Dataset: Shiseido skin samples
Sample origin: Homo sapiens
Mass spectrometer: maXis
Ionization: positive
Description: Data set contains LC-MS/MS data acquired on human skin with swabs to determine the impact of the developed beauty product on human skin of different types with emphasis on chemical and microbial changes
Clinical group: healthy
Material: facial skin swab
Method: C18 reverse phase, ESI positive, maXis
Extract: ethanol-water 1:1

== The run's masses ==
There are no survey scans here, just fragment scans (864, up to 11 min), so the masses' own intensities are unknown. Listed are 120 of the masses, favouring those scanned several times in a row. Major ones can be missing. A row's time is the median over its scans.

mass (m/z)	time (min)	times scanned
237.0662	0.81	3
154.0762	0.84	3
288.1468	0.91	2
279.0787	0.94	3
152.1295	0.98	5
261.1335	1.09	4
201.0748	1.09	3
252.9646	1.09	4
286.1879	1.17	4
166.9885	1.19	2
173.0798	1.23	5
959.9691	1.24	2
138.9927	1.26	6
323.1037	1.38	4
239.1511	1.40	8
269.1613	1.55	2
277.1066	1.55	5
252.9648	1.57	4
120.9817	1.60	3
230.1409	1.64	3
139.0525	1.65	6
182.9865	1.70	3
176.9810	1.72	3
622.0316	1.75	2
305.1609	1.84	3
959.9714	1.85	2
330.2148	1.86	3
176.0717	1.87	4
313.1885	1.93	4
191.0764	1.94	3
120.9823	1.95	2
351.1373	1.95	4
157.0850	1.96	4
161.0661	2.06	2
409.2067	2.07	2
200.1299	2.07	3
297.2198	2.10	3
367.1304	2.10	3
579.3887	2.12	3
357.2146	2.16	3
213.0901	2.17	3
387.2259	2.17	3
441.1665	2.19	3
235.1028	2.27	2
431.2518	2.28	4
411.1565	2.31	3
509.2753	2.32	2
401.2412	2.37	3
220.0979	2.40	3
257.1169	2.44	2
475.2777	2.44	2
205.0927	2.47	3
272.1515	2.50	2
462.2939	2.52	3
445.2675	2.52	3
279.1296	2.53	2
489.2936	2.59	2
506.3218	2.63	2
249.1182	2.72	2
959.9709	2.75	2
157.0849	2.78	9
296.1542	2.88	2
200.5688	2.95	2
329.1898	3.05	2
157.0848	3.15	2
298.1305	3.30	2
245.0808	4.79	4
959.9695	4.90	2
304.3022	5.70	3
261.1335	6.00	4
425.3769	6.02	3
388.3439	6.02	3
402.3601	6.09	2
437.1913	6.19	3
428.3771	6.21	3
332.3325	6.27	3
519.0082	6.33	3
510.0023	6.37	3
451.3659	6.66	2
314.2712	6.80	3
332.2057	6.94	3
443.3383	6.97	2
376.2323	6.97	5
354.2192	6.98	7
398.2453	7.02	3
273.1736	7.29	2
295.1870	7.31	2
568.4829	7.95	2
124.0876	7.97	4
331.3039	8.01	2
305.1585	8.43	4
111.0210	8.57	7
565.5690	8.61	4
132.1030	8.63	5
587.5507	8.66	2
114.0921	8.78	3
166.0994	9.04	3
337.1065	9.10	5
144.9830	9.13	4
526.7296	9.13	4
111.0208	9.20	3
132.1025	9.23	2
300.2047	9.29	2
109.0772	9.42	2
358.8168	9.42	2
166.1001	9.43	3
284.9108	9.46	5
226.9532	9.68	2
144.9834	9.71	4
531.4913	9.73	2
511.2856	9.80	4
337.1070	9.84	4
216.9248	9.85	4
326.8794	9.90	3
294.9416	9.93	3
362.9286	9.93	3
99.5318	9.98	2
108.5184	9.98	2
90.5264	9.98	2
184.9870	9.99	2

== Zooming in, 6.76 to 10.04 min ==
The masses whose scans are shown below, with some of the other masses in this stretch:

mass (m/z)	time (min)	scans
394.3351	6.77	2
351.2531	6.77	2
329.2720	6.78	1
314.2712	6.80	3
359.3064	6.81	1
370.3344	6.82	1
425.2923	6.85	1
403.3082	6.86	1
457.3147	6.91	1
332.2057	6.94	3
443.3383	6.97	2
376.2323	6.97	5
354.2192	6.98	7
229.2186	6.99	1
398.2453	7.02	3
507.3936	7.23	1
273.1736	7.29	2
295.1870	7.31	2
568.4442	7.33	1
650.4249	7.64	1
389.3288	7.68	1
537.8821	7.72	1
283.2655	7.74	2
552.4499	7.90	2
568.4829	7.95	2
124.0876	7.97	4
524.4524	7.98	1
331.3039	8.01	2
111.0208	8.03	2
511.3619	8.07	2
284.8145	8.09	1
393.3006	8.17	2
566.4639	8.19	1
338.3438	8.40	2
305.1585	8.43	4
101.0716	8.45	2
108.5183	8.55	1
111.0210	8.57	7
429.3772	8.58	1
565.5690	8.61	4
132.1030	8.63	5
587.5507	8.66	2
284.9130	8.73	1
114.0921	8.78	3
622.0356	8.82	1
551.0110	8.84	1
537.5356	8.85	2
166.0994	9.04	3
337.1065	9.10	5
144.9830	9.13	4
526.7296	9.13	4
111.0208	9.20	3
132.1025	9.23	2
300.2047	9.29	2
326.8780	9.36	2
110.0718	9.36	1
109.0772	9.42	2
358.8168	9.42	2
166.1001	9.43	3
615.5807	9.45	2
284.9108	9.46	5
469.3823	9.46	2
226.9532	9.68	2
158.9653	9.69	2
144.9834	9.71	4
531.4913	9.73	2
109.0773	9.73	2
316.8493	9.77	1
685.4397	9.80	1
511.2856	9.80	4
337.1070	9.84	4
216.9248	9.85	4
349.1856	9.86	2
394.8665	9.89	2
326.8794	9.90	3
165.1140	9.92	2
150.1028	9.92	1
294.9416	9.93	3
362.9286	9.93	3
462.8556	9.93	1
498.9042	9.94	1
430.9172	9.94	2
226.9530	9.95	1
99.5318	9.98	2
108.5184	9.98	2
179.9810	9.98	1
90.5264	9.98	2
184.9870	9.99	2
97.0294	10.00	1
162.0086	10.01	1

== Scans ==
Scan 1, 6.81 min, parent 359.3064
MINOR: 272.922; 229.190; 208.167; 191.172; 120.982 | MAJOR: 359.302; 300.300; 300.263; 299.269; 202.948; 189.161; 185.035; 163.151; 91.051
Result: Ion formula probably C23H39N2O+. A better scan would help confirm this. Some main peaks are unassigned, so the spectrum may be mixed.

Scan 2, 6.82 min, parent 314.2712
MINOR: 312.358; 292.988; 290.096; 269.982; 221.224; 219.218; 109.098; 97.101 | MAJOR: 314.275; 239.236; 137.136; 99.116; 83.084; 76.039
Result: Low-mass fragments fit 99.116 C7H15+, 97.101 C7H13+, 83.084 C6H11+, 76.039 C2H6NO2+. Formula candidates: C18H36NO3+, score 0.61. Top candidate: [M+H]+ of C18H35NO3. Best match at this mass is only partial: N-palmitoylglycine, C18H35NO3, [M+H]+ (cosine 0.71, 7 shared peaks).

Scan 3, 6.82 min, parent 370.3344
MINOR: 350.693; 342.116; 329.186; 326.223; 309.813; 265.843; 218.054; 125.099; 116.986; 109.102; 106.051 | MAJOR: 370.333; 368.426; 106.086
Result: The ion is C22H44NO3+. A better scan would help confirm this.

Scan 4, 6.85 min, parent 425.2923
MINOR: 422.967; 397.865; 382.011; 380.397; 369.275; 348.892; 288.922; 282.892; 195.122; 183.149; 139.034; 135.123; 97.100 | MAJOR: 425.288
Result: Ion formula probably C22H42NaO6+. Another ion of the same compound would help confirm this.

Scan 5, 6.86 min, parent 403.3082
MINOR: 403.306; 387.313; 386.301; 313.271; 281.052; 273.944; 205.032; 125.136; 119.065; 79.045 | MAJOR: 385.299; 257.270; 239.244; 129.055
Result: Mass differences fit H2O to 385.299. Ion formula probably C22H43O6+. A better scan would help confirm this.

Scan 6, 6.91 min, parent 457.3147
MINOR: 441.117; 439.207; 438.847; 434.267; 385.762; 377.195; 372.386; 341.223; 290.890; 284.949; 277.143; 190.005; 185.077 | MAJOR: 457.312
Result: The ion is C23H46NaO7+. Another ion of the same compound would help confirm this.

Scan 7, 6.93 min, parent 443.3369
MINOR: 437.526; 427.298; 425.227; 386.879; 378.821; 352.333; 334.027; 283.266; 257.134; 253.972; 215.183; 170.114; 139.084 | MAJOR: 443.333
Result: The ion is C23H48NaO6+. Another ion of the same compound would help confirm this.

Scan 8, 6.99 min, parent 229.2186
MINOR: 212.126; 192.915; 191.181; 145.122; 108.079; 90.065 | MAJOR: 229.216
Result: The ion is C14H29O2+. A better scan would help confirm this.

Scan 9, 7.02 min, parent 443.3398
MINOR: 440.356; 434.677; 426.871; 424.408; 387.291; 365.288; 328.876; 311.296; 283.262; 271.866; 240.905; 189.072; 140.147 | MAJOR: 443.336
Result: Mass differences fit C5H8O4 to 311.296. Ion formula probably C23H48NaO6+. Another ion of the same compound would help confirm this.

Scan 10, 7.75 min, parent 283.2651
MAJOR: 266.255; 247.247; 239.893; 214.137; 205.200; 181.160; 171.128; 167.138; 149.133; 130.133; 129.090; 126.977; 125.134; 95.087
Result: The ion is C18H35O2+. A better scan would help confirm this. Some main peaks are unassigned, so the spectrum may be mixed.

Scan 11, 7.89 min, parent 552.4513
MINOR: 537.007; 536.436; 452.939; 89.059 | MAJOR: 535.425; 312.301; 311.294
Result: Mass differences fit NH3 to 535.425. C29H62NO8+; most likely C29H58O8 as [M+NH4]+. No structure assigned. Some main peaks are unassigned, so the spectrum may be mixed.

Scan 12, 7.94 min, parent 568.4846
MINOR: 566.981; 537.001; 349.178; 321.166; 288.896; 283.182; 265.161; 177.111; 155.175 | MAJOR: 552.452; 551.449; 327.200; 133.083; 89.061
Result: Ion formula probably C30H66NO8+. A better scan would help confirm this. Confidence 0.80.

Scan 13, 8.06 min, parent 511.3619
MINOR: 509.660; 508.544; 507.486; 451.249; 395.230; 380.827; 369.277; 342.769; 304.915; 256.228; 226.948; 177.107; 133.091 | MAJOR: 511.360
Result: No confident formula. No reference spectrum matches.

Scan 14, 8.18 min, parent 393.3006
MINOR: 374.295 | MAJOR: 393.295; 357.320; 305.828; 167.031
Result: Ion formula probably C22H42NaO4+. A better scan would help confirm this.

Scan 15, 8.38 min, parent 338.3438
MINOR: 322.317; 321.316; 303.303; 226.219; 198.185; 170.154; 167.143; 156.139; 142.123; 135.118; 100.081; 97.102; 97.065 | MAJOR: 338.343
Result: Tentative: FA 22:1 amide (C22H43NO, [M+H]+).

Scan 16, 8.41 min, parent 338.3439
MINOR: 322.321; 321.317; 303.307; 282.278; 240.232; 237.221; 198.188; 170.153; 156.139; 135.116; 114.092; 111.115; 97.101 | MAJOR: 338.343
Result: Mass differences fit NH3 to 321.317, H2O + NH3 to 303.307. Peaks explained: 321.317 C22H41O+, 303.307 C22H39+, 240.232 C15H30NO+, 156.139 C9H18NO+, 114.092 C6H12NO+, 97.101 C7H13+. Likely the lipid FA 22:1 amide (C22H43NO, [M+H]+). Confidence 0.75.

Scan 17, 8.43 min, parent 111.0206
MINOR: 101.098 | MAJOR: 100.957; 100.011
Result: C2H8O3P+; most likely C2H7O3P as [M+H]+. No structure assigned.

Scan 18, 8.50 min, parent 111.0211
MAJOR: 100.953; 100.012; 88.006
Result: Ion formula probably C2H8O3P+. A better scan would help confirm this.

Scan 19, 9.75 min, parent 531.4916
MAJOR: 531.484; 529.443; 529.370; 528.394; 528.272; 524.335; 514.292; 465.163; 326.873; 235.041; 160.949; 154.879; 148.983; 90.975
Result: Ion formula probably C32H64N2NaO2+. Another ion of the same compound would help confirm this. Some main peaks are unassigned, so the spectrum may be mixed.

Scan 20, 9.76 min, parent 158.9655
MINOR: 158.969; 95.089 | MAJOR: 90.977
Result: Reads as salt cluster ion. A better scan would help confirm this. Confidence 0.94.

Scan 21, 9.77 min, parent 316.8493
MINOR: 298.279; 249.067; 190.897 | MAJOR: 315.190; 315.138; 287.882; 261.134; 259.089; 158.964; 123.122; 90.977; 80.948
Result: Reads as inorganic or metal-containing ion. A better scan would help confirm this. Confidence 0.56.

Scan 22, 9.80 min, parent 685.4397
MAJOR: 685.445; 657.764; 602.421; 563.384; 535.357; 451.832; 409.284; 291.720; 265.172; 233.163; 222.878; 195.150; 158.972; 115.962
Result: Ion formula probably C42H63NaO4P+. Another ion of the same compound would help confirm this.

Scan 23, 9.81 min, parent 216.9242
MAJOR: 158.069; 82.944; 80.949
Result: Reads as salt cluster ion (C2O2ClF3Na3+). A better scan would help confirm this. Confidence 0.95.

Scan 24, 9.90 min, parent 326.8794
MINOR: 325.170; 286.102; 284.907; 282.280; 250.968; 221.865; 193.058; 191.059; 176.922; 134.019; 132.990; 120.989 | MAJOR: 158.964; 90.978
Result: Reads as salt cluster ion (C2H4O4Cl2F3Na3K+). A better scan would help confirm this. Confidence 0.95.

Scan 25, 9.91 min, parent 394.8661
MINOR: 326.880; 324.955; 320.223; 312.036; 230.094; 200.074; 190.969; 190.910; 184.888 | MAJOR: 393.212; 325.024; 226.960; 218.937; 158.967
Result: Reads as salt cluster ion (C3H7O8Cl2Na5K+). A better scan would help confirm this. Confidence 0.94.

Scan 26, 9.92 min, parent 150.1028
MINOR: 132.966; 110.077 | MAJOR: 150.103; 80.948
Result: The ion is C8H12N3+. A better scan would help confirm this.

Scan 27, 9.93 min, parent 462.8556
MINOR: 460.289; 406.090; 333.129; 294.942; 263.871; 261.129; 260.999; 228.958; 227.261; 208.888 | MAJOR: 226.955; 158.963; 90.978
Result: Reads as inorganic or metal-containing ion. Confidence 0.80.

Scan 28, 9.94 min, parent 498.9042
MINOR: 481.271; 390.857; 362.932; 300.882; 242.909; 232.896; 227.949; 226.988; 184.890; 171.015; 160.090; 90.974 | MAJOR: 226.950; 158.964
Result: Reads as salt cluster ion. Confidence 0.80.

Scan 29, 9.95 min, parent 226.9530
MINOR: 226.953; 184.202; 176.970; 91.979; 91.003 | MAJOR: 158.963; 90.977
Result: Reads as salt cluster ion. A better scan would help confirm this. Confidence 0.95.

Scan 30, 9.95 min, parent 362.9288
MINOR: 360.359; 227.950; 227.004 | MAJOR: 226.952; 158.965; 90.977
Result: Reads as salt cluster ion. Confidence 0.80.

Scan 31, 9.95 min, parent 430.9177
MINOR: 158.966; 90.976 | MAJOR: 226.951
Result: Reads as salt cluster ion. Confidence 0.80.

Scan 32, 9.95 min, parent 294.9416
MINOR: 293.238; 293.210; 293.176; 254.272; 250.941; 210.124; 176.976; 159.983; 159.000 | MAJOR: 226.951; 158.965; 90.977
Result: Reads as salt cluster ion. Confidence 0.97.

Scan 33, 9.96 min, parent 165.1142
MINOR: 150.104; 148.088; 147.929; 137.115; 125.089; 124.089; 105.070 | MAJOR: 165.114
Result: Mass differences fit NH3 to 148.088. Ion formula probably C8H13N4+. A better scan would help confirm this.

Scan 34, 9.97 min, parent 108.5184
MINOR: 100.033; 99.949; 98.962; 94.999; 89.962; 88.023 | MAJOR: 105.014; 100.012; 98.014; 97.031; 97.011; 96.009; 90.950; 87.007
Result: No confident formula. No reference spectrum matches.

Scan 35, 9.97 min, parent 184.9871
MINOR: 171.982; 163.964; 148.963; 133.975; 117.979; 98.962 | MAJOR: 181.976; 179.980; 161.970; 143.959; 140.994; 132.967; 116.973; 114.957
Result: Reads as inorganic or metal-containing ion. Confidence 0.80.

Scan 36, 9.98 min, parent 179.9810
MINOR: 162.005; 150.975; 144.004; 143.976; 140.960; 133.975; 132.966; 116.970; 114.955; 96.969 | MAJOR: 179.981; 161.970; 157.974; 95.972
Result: Mass differences fit H2O to 161.970, HCl to 144.004, CH2O2 to 133.975. No confident formula. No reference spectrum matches.

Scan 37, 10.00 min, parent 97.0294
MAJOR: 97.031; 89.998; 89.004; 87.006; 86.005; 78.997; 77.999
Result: Ion formula probably C5H5O2+. A better scan would help confirm this.

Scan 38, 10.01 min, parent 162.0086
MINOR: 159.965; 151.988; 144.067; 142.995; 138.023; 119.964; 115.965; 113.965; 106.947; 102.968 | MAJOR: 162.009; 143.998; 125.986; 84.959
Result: Reads as inorganic or metal-containing ion. Confidence 0.80.

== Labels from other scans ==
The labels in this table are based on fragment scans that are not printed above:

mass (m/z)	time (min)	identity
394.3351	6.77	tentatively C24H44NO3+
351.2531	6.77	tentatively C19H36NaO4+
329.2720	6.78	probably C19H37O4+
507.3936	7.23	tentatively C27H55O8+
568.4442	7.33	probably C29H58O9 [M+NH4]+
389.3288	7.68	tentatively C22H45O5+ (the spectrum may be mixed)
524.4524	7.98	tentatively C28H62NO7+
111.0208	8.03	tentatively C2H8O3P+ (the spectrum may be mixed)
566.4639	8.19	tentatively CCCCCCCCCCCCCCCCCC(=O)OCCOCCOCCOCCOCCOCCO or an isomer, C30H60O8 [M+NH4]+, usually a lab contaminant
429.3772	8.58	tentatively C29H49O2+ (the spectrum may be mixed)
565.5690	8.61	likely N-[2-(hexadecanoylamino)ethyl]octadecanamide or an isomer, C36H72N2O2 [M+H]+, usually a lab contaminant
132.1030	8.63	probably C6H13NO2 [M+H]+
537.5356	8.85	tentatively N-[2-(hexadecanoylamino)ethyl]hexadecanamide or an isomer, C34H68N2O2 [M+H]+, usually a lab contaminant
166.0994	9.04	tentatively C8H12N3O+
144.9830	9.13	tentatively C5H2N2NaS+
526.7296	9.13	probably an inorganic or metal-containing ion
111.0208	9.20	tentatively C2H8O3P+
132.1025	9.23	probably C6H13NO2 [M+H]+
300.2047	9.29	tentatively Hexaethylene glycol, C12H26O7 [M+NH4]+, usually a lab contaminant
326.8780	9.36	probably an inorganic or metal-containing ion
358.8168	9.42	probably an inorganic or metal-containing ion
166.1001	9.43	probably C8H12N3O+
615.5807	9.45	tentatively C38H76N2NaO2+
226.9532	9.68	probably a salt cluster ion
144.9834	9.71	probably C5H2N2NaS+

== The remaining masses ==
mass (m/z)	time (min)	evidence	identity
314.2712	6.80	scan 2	unknown
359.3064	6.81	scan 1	tentatively C23H39N2O+ (the spectrum may be mixed)
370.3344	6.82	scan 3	probably C22H44NO3+
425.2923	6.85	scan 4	tentatively C22H42NaO6+
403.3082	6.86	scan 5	tentatively C22H43O6+
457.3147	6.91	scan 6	probably C23H46NaO7+
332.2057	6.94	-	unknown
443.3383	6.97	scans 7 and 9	probably C23H48NaO6+
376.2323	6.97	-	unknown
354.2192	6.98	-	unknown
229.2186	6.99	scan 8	probably C14H29O2+
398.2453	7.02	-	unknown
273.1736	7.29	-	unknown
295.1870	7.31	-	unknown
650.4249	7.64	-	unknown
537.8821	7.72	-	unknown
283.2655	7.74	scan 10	probably C18H35O2+ (the spectrum may be mixed)
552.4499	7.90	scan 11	probably C29H58O8 [M+NH4]+ (the spectrum may be mixed)
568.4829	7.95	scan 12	tentatively C30H66NO8+
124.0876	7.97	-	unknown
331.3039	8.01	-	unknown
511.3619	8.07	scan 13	unknown
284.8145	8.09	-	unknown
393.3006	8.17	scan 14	tentatively C22H42NaO4+
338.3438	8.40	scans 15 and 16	likely FA 22:1 amide, C22H43NO [M+H]+, usually a lab contaminant
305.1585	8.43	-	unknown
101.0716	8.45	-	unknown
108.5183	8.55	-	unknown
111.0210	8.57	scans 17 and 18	probably C2H7O3P [M+H]+
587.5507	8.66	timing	probably [M+Na]+ of the molecule that gives 565.5690 (likely N-[2-(hexadecanoylamino)ethyl]octadecanamide or an isomer), usually a lab contaminant
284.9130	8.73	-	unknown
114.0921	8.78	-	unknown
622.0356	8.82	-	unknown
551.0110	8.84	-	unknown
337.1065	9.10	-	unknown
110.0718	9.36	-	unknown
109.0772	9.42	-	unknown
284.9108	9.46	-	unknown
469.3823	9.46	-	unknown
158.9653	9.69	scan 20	probably a salt cluster ion
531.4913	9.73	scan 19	tentatively C32H64N2NaO2+ (the spectrum may be mixed)
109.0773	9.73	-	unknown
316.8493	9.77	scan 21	probably an inorganic or metal-containing ion
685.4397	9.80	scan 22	tentatively C42H63NaO4P+
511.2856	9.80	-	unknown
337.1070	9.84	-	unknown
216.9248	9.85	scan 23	probably a salt cluster ion
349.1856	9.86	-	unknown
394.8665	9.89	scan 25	probably a salt cluster ion
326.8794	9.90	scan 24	probably a salt cluster ion
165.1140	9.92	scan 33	tentatively C8H13N4+
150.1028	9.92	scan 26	probably C8H12N3+
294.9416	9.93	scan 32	probably a salt cluster ion
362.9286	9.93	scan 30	probably a salt cluster ion
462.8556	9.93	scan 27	probably an inorganic or metal-containing ion
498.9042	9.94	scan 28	probably a salt cluster ion
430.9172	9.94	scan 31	probably a salt cluster ion
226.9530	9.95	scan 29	probably a salt cluster ion
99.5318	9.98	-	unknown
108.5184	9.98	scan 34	unknown
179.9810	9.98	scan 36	unknown
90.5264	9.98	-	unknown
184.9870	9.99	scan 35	probably an inorganic or metal-containing ion
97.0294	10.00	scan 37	tentatively C5H5O2+
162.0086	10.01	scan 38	probably an inorganic or metal-containing ion

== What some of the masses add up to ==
- At 8.61 min, 2 masses probably come from one molecule, likely N-[2-(hexadecanoylamino)ethyl]octadecanamide or an isomer (C36H72N2O2), usually a lab contaminant: 565.5690 [M+H]+ and 587.5507 [M+Na]+.